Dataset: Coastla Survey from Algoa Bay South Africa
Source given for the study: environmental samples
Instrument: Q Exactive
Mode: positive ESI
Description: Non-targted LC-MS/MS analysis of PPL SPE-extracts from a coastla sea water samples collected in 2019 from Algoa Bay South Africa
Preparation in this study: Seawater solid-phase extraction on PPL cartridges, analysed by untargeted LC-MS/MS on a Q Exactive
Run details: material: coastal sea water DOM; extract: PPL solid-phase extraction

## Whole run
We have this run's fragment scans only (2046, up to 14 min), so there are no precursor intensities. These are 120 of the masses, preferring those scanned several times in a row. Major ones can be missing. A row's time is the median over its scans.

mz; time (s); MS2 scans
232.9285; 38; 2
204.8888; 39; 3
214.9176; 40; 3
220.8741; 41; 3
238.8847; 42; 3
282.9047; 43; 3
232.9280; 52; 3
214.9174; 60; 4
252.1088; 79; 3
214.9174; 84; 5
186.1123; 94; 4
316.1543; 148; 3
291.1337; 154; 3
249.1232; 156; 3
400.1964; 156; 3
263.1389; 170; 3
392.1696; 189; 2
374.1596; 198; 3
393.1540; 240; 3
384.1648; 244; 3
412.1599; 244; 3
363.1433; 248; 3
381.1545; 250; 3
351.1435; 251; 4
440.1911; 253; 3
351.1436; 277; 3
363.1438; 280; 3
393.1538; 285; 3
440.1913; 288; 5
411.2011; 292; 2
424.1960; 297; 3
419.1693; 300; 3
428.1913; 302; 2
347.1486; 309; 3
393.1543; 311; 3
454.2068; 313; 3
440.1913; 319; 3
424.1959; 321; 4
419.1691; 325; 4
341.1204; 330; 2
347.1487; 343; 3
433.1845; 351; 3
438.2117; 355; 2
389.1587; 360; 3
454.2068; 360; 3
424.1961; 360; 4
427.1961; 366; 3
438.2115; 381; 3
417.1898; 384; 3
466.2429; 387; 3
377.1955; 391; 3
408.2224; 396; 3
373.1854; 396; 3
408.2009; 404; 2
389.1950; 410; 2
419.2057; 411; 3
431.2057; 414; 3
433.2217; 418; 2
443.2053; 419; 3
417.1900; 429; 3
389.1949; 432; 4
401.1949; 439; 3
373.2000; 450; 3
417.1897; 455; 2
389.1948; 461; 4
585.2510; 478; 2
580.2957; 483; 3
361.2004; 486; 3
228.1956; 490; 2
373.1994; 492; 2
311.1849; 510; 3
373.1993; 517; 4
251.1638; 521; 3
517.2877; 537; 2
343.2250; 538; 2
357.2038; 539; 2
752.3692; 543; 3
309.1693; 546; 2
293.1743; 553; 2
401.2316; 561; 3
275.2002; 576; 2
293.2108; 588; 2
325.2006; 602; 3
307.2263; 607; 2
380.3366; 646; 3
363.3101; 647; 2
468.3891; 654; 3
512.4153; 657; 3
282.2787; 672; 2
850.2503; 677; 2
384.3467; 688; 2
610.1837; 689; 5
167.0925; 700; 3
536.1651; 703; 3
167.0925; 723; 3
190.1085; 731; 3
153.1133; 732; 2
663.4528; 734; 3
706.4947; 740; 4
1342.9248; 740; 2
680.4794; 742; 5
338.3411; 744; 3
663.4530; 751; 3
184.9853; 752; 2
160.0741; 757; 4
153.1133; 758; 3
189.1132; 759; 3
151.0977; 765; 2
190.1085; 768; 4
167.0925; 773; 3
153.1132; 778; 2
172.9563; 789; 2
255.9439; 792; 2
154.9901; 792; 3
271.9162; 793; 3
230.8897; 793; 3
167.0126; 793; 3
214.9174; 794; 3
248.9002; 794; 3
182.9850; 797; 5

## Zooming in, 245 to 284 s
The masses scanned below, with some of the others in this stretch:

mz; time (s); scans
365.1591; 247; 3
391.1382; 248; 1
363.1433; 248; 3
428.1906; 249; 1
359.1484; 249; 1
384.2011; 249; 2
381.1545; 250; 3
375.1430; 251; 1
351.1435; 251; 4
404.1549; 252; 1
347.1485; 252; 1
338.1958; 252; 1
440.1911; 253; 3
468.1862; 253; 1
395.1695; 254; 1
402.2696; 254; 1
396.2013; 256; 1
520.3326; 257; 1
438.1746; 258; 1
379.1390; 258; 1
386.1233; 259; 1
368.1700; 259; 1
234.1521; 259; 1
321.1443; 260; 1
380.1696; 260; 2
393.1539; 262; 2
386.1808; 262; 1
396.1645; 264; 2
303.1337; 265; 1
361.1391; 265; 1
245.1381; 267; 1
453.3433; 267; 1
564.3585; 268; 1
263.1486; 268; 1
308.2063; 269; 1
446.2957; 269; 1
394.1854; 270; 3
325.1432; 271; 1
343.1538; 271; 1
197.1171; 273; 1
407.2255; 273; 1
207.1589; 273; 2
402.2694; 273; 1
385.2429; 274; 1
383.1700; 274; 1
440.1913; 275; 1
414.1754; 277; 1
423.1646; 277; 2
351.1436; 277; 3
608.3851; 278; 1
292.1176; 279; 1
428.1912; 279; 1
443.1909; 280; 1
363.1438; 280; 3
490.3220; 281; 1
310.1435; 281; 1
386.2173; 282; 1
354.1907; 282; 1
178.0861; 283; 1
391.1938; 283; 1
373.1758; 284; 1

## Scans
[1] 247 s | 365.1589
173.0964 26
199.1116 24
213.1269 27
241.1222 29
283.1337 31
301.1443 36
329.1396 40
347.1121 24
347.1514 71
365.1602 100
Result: Ion C19H25O7+, likely [M+H]+ of C19H24O7; structure open. Confidence 0.87.
Fragment ions:
173.0964 C12H13O+ (C7H12O6 lost)
199.1116 C14H15O+ (C5H10O6 lost)
213.1269 C15H17O+ (C4H8O6 lost)
241.1222 C16H17O2+ (C3H8O5 lost)
283.1337 C18H19O3+
301.1443 C18H21O4+ (CH2O2 + H2O lost)
329.1396 C19H21O5+ (2 H2O lost)
365.1602 C19H25O7+ precursor

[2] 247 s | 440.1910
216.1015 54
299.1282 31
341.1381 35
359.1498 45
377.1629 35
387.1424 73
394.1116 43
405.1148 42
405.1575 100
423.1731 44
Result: The ion is C21H30NO9+.

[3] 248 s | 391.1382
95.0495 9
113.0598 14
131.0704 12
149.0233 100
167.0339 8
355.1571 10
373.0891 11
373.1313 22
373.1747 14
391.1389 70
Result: The ion is C20H23O8+. This scan alone may not settle the call. Confidence 0.98.
Fragment ions:
95.0495 C6H7O+
113.0598 C6H9O2+
131.0704 C6H11O3+
149.0233 C8H5O3+
167.0339 C8H7O4+
391.1389 C20H23O8+ precursor

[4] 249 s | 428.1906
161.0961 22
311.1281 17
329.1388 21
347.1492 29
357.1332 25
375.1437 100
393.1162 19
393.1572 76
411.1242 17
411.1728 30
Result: Ion C20H30NO9+, likely [M+NH4]+ of C20H26O9; structure open. Confidence 0.94.
Fragment ions:
161.0961 C11H13O+
311.1281 C19H19O4+
329.1388 C19H21O5+
347.1492 C19H23O6+
357.1332 C20H21O6+
375.1437 C20H23O7+ (2 H2O + NH3 lost)

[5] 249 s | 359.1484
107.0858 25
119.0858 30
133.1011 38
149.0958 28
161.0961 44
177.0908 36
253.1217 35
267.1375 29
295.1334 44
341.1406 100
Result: The ion is C20H23O6+. Confidence 1.00.
Fragment ions:
107.0858 C8H11+
119.0858 C9H11+
133.1011 C10H13+
149.0958 C10H13O+
161.0961 C11H13O+ (C9H10O5 lost)
177.0908 C11H13O2+ (C9H10O4 lost)
267.1375 C18H19O2+ (C2H4O4 lost)
295.1334 C19H19O3+ (CH2O2 + H2O lost)

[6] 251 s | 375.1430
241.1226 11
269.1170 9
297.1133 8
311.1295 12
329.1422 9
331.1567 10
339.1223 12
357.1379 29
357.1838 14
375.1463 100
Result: Ion C20H23O7+, likely [M+H]+ of C20H22O7; structure open. Confidence 0.76.
Fragment ions:
241.1226 C16H17O2+ (C4H6O5 lost)
269.1170 C17H17O3+ (C3H6O4 lost)
297.1133 C18H17O4+ (C2H6O3 lost)
375.1463 C20H23O7+ precursor

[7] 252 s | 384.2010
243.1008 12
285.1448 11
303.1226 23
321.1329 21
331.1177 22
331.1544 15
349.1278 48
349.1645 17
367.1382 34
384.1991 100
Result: Losses from the precursor: H2O + NH3 to 349.1645.

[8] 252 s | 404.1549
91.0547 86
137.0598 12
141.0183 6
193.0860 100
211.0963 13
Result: Ion C17H26NO10+, likely [M+NH4]+ of C17H22O10; structure open. Confidence 0.99. Likely class: Organooxygen compounds.
Candidates for C17H22O10 [M+NH4]+, with the chance of each:
O=C(Cc1ccccc1)OCC(CO)OC1OC(C(=O)O)C(O)C(O)C1O (in silico): 7%
O=C(Cc1ccccc1)OCC(O)COC1OC(C(=O)O)C(O)C(O)C1O (in silico): 4%
other: 89%
Fragment ions:
91.0547 C7H7+
137.0598 C8H9O2+
141.0183 C6H5O4+
193.0860 C11H13O3+
211.0963 C11H15O4+ (C6H11NO6 lost)

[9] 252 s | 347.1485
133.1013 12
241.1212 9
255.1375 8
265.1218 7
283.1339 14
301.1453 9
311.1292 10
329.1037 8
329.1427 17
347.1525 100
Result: Losses from the precursor: 2 H2O to 311.1292, CH2O2 + H2O to 283.1339. Low-mass fragments fit 133.1013 C10H13+.

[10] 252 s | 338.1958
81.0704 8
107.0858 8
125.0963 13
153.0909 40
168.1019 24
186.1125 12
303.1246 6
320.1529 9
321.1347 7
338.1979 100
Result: Ion C18H28NO5+, likely [M+H]+ of C18H27NO5; structure open. Confidence 0.84.
Fragment ions:
81.0704 C6H9+
107.0858 C8H11+
125.0963 C8H13O+
153.0909 C9H13O2+ (C9H15NO3 lost)
168.1019 C9H14NO2+ (C9H14O3 lost)
186.1125 C9H16NO3+ (C9H12O2 lost)
338.1979 C18H28NO5+ precursor

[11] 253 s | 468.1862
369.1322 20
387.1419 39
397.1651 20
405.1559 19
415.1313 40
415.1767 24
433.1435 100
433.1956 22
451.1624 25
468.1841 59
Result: Unassigned.

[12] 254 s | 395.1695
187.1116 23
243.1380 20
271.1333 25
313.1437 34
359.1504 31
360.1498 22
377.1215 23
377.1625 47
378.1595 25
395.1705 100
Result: Ion C20H27O8+, likely [M+H]+ of C20H26O8; structure open. Confidence 0.95.
Candidates for C20H26O8 [M+H]+, with the chance of each:
Glaucarubolone, CC1=CC(=O)C(O)C2(C)C1CC1OC(=O)C(O)C3C(C)C(O)C4(O)OCC13C42: 19%
Samaderine E, CC1=CC(=O)C(O)C2(C)C1CC1OC(=O)CC3(O)C4(C)OCC13C2C(O)C4O: 10%
CC1=CC(=O)CC2(C)C1CC1OC(=O)C(O)C3(O)C4(C)OCC13C2C(O)C4O: 5%
CC1=CC(=O)C(O)C2(C)C3C4(O)OCC35C(CC12O)OC(=O)CC5C(C)C4O: 4%
other: 62%
Fragment ions:
187.1116 C13H15O+
243.1380 C16H19O2+ (C4H8O6 lost)
271.1333 C17H19O3+ (C3H8O5 lost)
313.1437 C19H21O4+
359.1504 C20H23O6+ (2 H2O lost)
395.1705 C20H27O8+ precursor

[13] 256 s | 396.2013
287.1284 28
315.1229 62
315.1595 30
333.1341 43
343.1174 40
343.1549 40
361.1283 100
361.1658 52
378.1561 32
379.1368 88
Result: Ion C20H30NO7+, likely [M+NH4]+ of C20H26O7; structure open. Confidence 0.94.
Fragment ions:
287.1284 C17H19O4+
315.1229 C18H19O5+
315.1595 C19H23O4+
333.1341 C18H21O6+
343.1549 C20H23O5+ (2 H2O + NH3 lost)
361.1658 C20H25O6+ (H2O + NH3 lost)

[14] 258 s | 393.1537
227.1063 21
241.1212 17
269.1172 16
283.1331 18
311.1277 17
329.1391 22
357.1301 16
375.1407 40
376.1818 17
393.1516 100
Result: Losses from the precursor: CH2O2 + H2O to 329.1391.

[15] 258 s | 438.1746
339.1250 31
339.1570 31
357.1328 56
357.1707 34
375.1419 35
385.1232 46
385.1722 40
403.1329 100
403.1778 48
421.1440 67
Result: Not annotated.

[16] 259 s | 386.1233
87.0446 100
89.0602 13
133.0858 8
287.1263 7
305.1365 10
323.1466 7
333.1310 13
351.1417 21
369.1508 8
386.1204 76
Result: Low-mass fragments fit 133.0858 C6H13O3+, 89.0602 C4H9O2+, 87.0446 C4H7O2+.

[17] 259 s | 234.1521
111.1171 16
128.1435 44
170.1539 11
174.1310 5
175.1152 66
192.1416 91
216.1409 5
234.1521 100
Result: Ion C11H24NO2S+, likely [M+H]+ of C11H23NO2S; structure open. Confidence 0.74.
Candidates for C11H23NO2S [M+H]+, with the chance of each:
CC(=O)NCCCCCCCCS(C)=O (in silico): 21%
other: 79%
Fragment ions:
111.1171 C8H15+ (C3H9NO2S lost)
128.1435 C8H18N+ (C3H6O2S lost)
170.1539 C10H20NO+ (CH4OS lost)
174.1310 C9H20NS+ (C2H4O2 lost)
175.1152 C9H19OS+ (C2H5NO lost)
192.1416 C9H22NOS+ (C2H2O lost)
234.1521 C11H24NO2S+ precursor

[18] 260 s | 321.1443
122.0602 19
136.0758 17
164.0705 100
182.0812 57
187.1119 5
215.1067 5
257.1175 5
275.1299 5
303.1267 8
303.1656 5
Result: The ion is C16H21N2O5+. Confidence 0.97.
Fragment ions:
122.0602 C7H8NO+ (C9H13NO4 lost)
136.0758 C8H10NO+ (C8H11NO4 lost)
164.0705 C9H10NO2+ (C7H11NO3 lost)
182.0812 C9H12NO3+ (C7H9NO2 lost)
187.1119 C13H15O+ (C3H6N2O4 lost)
215.1067 C14H15O2+ (C2H6N2O3 lost)

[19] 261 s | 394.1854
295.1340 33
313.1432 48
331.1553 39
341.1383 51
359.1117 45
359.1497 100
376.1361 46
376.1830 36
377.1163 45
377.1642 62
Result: Losses from the precursor: H2O + NH3 to 359.1497.

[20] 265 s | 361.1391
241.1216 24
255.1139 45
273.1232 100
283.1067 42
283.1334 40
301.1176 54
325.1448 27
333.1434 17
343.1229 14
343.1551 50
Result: No confident match or formula.

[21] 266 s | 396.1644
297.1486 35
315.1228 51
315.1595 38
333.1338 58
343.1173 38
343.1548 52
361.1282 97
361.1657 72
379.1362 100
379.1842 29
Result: Ion C19H26NO8+, likely [M+NH4]+ of C19H22O8; structure open. Confidence 0.88.
Fragment ions:
315.1228 C18H19O5+
333.1338 C18H21O6+ (CH5NO2 lost)
343.1173 C19H19O6+ (2 H2O + NH3 lost)
361.1282 C19H21O7+ (H2O + NH3 lost)

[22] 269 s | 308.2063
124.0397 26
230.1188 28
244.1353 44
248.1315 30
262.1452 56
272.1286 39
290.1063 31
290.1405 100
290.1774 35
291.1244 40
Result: Tentative composition C14H30NO6+. The call may need more than this one scan.

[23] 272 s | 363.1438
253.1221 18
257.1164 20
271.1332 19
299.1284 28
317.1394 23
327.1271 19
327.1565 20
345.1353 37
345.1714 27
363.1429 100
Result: Ion C19H23O7+, likely [M+H]+ of C19H22O7; structure open. Confidence 0.86.
Fragment ions:
253.1221 C17H17O2+ (C2H6O5 lost)
271.1332 C17H19O3+ (C2H4O4 lost)
299.1284 C18H19O4+ (CH2O2 + H2O lost)
317.1394 C18H21O5+ (CH2O2 lost)
363.1429 C19H23O7+ precursor

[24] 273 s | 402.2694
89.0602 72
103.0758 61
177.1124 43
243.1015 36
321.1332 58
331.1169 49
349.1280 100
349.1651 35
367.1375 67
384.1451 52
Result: Tentative composition C17H40NO9+. The call may need more than this one scan.

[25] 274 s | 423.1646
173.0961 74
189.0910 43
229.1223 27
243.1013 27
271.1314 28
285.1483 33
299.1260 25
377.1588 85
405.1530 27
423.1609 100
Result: Losses from the precursor: C6H12O6 to 243.1013.

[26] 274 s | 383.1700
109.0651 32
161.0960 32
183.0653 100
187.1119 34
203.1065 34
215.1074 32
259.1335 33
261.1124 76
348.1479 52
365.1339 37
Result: Ion C19H27O8+, likely [M+H]+ of C19H26O8; structure open. Confidence 0.83.
Fragment ions:
109.0651 C7H9O+
161.0960 C11H13O+
183.0653 C9H11O4+
187.1119 C13H15O+ (C6H12O7 lost)
203.1065 C13H15O2+ (C6H12O6 lost)
215.1074 C14H15O2+ (C5H12O6 lost)
259.1335 C16H19O3+ (C3H8O5 lost)
261.1124 C15H17O4+ (C4H10O4 lost)

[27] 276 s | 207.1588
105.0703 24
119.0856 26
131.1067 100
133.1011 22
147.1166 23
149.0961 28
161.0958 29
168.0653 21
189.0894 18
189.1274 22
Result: Ion C10H23O4+, likely [M+H]+ of C10H22O4; structure open.

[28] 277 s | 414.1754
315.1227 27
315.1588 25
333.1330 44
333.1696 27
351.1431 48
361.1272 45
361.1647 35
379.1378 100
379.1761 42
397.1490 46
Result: Ion C19H28NO9+, likely [M+NH4]+ of C19H24O9; structure open. Confidence 0.93.
Fragment ions:
315.1227 C18H19O5+
333.1330 C18H21O6+
397.1490 C19H25O9+ (NH3 lost)

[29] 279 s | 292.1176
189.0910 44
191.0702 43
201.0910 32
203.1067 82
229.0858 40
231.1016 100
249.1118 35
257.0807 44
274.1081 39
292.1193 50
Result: The ion is C15H18NO5+. Confidence 1.00.
Fragment ions:
189.0910 C12H13O2+ (C3H5NO3 lost)
191.0702 C11H11O3+ (C4H7NO2 lost)
201.0910 C13H13O2+ (C2H5NO3 lost)
203.1067 C13H15O2+ (C2H3NO3 lost)
229.0858 C14H13O3+ (CH5NO2 lost)
231.1016 C14H15O3+ (CH3NO2 lost)
249.1118 C14H17O4+ (HNCO lost)
257.0807 C15H13O4+ (H2O + NH3 lost)
274.1081 C15H16NO4+ (H2O lost)
292.1193 C15H18NO5+ precursor

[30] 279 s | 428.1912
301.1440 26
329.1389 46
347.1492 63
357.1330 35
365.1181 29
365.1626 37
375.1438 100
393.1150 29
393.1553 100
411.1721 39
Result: Ion C20H30NO9+, likely [M+NH4]+ of C20H26O9; structure open. Confidence 0.93.
Fragment ions:
301.1440 C18H21O4+
329.1389 C19H21O5+
347.1492 C19H23O6+
357.1330 C20H21O6+
375.1438 C20H23O7+ (2 H2O + NH3 lost)
393.1553 C20H25O8+ (H2O + NH3 lost)

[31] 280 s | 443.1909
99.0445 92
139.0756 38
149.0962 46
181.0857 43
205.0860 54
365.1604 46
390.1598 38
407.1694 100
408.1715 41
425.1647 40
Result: Tentative composition C21H31O10+. Confidence 0.60.
Fragment ions:
99.0445 C5H7O2+
139.0756 C8H11O2+
149.0962 C10H13O+
181.0857 C10H13O3+
205.0860 C12H13O3+
365.1604 C19H25O7+ (C2H6O3 lost)

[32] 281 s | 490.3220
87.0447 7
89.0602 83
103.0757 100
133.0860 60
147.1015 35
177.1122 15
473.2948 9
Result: Likely COCCOCCOCCOCCOCCOCCOCCOCCOCCOCCO (C21H44O11, [M+NH4]+). Confidence 0.75. Likely class: Organooxygen compounds.
Candidates for C21H44O11 [M+NH4]+, with the chance of each:
COCCOCCOCCOCCOCCOCCOCCOCCOCCOCCO: 75%
other: 25%
Fragment ions:
87.0447 C4H7O2+
89.0602 C4H9O2+
103.0757 C5H11O2+ (*CCOCCOC)
133.0860 C6H13O3+
147.1015 C7H15O3+ (*CCOCCOCCOC)
177.1122 C8H17O4+

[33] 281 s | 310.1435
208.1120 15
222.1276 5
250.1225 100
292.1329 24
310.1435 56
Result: Ion C19H20NO3+, likely [M+H]+ of C19H19NO3; structure open. Confidence 0.73.
Fragment ions:
208.1120 C15H14N+ (C4H6O3 lost)
222.1276 C16H16N+ (C3H4O3 lost)
250.1225 C17H16NO+ (C2H4O2 lost)
292.1329 C19H18NO2+ (H2O lost)
310.1435 C19H20NO3+ precursor

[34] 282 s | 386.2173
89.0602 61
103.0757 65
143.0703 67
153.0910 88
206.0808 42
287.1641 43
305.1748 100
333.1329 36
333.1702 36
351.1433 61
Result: Tentative composition C19H32NO7+. Confidence 0.81.
Fragment ions:
89.0602 C4H9O2+
103.0757 C5H11O2+
143.0703 C7H11O3+
153.0910 C9H13O2+
206.0808 C11H12NO3+
287.1641 C18H23O3+
305.1748 C18H25O4+
333.1702 C19H25O5+ (2 H2O + NH3 lost)

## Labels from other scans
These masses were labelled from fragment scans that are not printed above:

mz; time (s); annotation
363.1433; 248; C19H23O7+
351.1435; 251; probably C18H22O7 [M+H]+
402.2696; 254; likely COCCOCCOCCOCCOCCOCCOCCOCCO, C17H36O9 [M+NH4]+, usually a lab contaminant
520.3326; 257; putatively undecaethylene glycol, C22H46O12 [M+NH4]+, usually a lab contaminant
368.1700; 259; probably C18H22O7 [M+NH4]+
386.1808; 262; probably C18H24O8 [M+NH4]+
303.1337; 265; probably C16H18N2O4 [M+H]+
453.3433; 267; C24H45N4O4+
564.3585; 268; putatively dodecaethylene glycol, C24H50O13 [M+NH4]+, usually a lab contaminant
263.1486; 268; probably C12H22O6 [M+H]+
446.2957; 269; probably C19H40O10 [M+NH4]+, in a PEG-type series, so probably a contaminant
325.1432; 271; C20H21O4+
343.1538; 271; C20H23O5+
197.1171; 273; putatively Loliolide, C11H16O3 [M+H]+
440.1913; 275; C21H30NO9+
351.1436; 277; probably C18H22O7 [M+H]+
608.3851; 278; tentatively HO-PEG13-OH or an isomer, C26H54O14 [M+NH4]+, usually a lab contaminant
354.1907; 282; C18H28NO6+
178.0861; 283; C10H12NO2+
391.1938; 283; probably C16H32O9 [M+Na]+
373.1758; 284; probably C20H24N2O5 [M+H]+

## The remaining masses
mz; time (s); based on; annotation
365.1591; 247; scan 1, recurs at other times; probably C19H24O7 [M+H]+ (perhaps background, or a peak's tail)
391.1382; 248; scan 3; probably C20H23O8+
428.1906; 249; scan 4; probably C20H26O9 [M+NH4]+
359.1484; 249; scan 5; C20H23O6+
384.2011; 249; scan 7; unknown
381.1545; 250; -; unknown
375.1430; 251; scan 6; probably C20H22O7 [M+H]+
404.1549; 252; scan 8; probably C17H22O10 [M+NH4]+
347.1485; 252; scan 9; unknown
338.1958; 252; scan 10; probably C18H27NO5 [M+H]+
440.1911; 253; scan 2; probably C21H30NO9+
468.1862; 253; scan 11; unknown
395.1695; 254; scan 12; probably C20H26O8 [M+H]+
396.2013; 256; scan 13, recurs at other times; probably C20H26O7 [M+NH4]+ (perhaps background, or a peak's tail)
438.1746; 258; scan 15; unknown
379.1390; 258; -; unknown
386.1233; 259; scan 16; unknown
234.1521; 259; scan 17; probably C11H23NO2S [M+H]+
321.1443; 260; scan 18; C16H21N2O5+
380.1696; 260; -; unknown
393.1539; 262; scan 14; unknown
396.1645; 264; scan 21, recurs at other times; probably C19H22O8 [M+NH4]+ (perhaps background, or a peak's tail)
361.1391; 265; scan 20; unknown
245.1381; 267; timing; probably [M+H-H2O]+ of the molecule that gives 263.1486 (C12H22O6)
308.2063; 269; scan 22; tentatively C14H30NO6+
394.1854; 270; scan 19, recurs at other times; unknown (perhaps background, or a peak's tail)
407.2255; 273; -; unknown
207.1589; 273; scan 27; probably C10H22O4 [M+H]+
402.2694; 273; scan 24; tentatively C17H40NO9+, in a PEG-type series, so probably a contaminant
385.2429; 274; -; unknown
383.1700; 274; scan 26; probably C19H26O8 [M+H]+
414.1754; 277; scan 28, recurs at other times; probably C19H24O9 [M+NH4]+ (perhaps background, or a peak's tail)
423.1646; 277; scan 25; unknown
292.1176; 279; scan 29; C15H18NO5+
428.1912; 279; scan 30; probably C20H26O9 [M+NH4]+
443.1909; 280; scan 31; tentatively C21H31O10+
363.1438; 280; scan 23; probably C19H22O7 [M+H]+
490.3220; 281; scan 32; likely COCCOCCOCCOCCOCCOCCOCCOCCOCCOCCO, C21H44O11 [M+NH4]+, usually a lab contaminant
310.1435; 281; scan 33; probably C19H19NO3 [M+H]+
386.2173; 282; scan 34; tentatively C19H32NO7+

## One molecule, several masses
- At 268 s, 2 masses probably come from one molecule, C12H22O6: 263.1486 [M+H]+ and 245.1381 [M+H-H2O]+.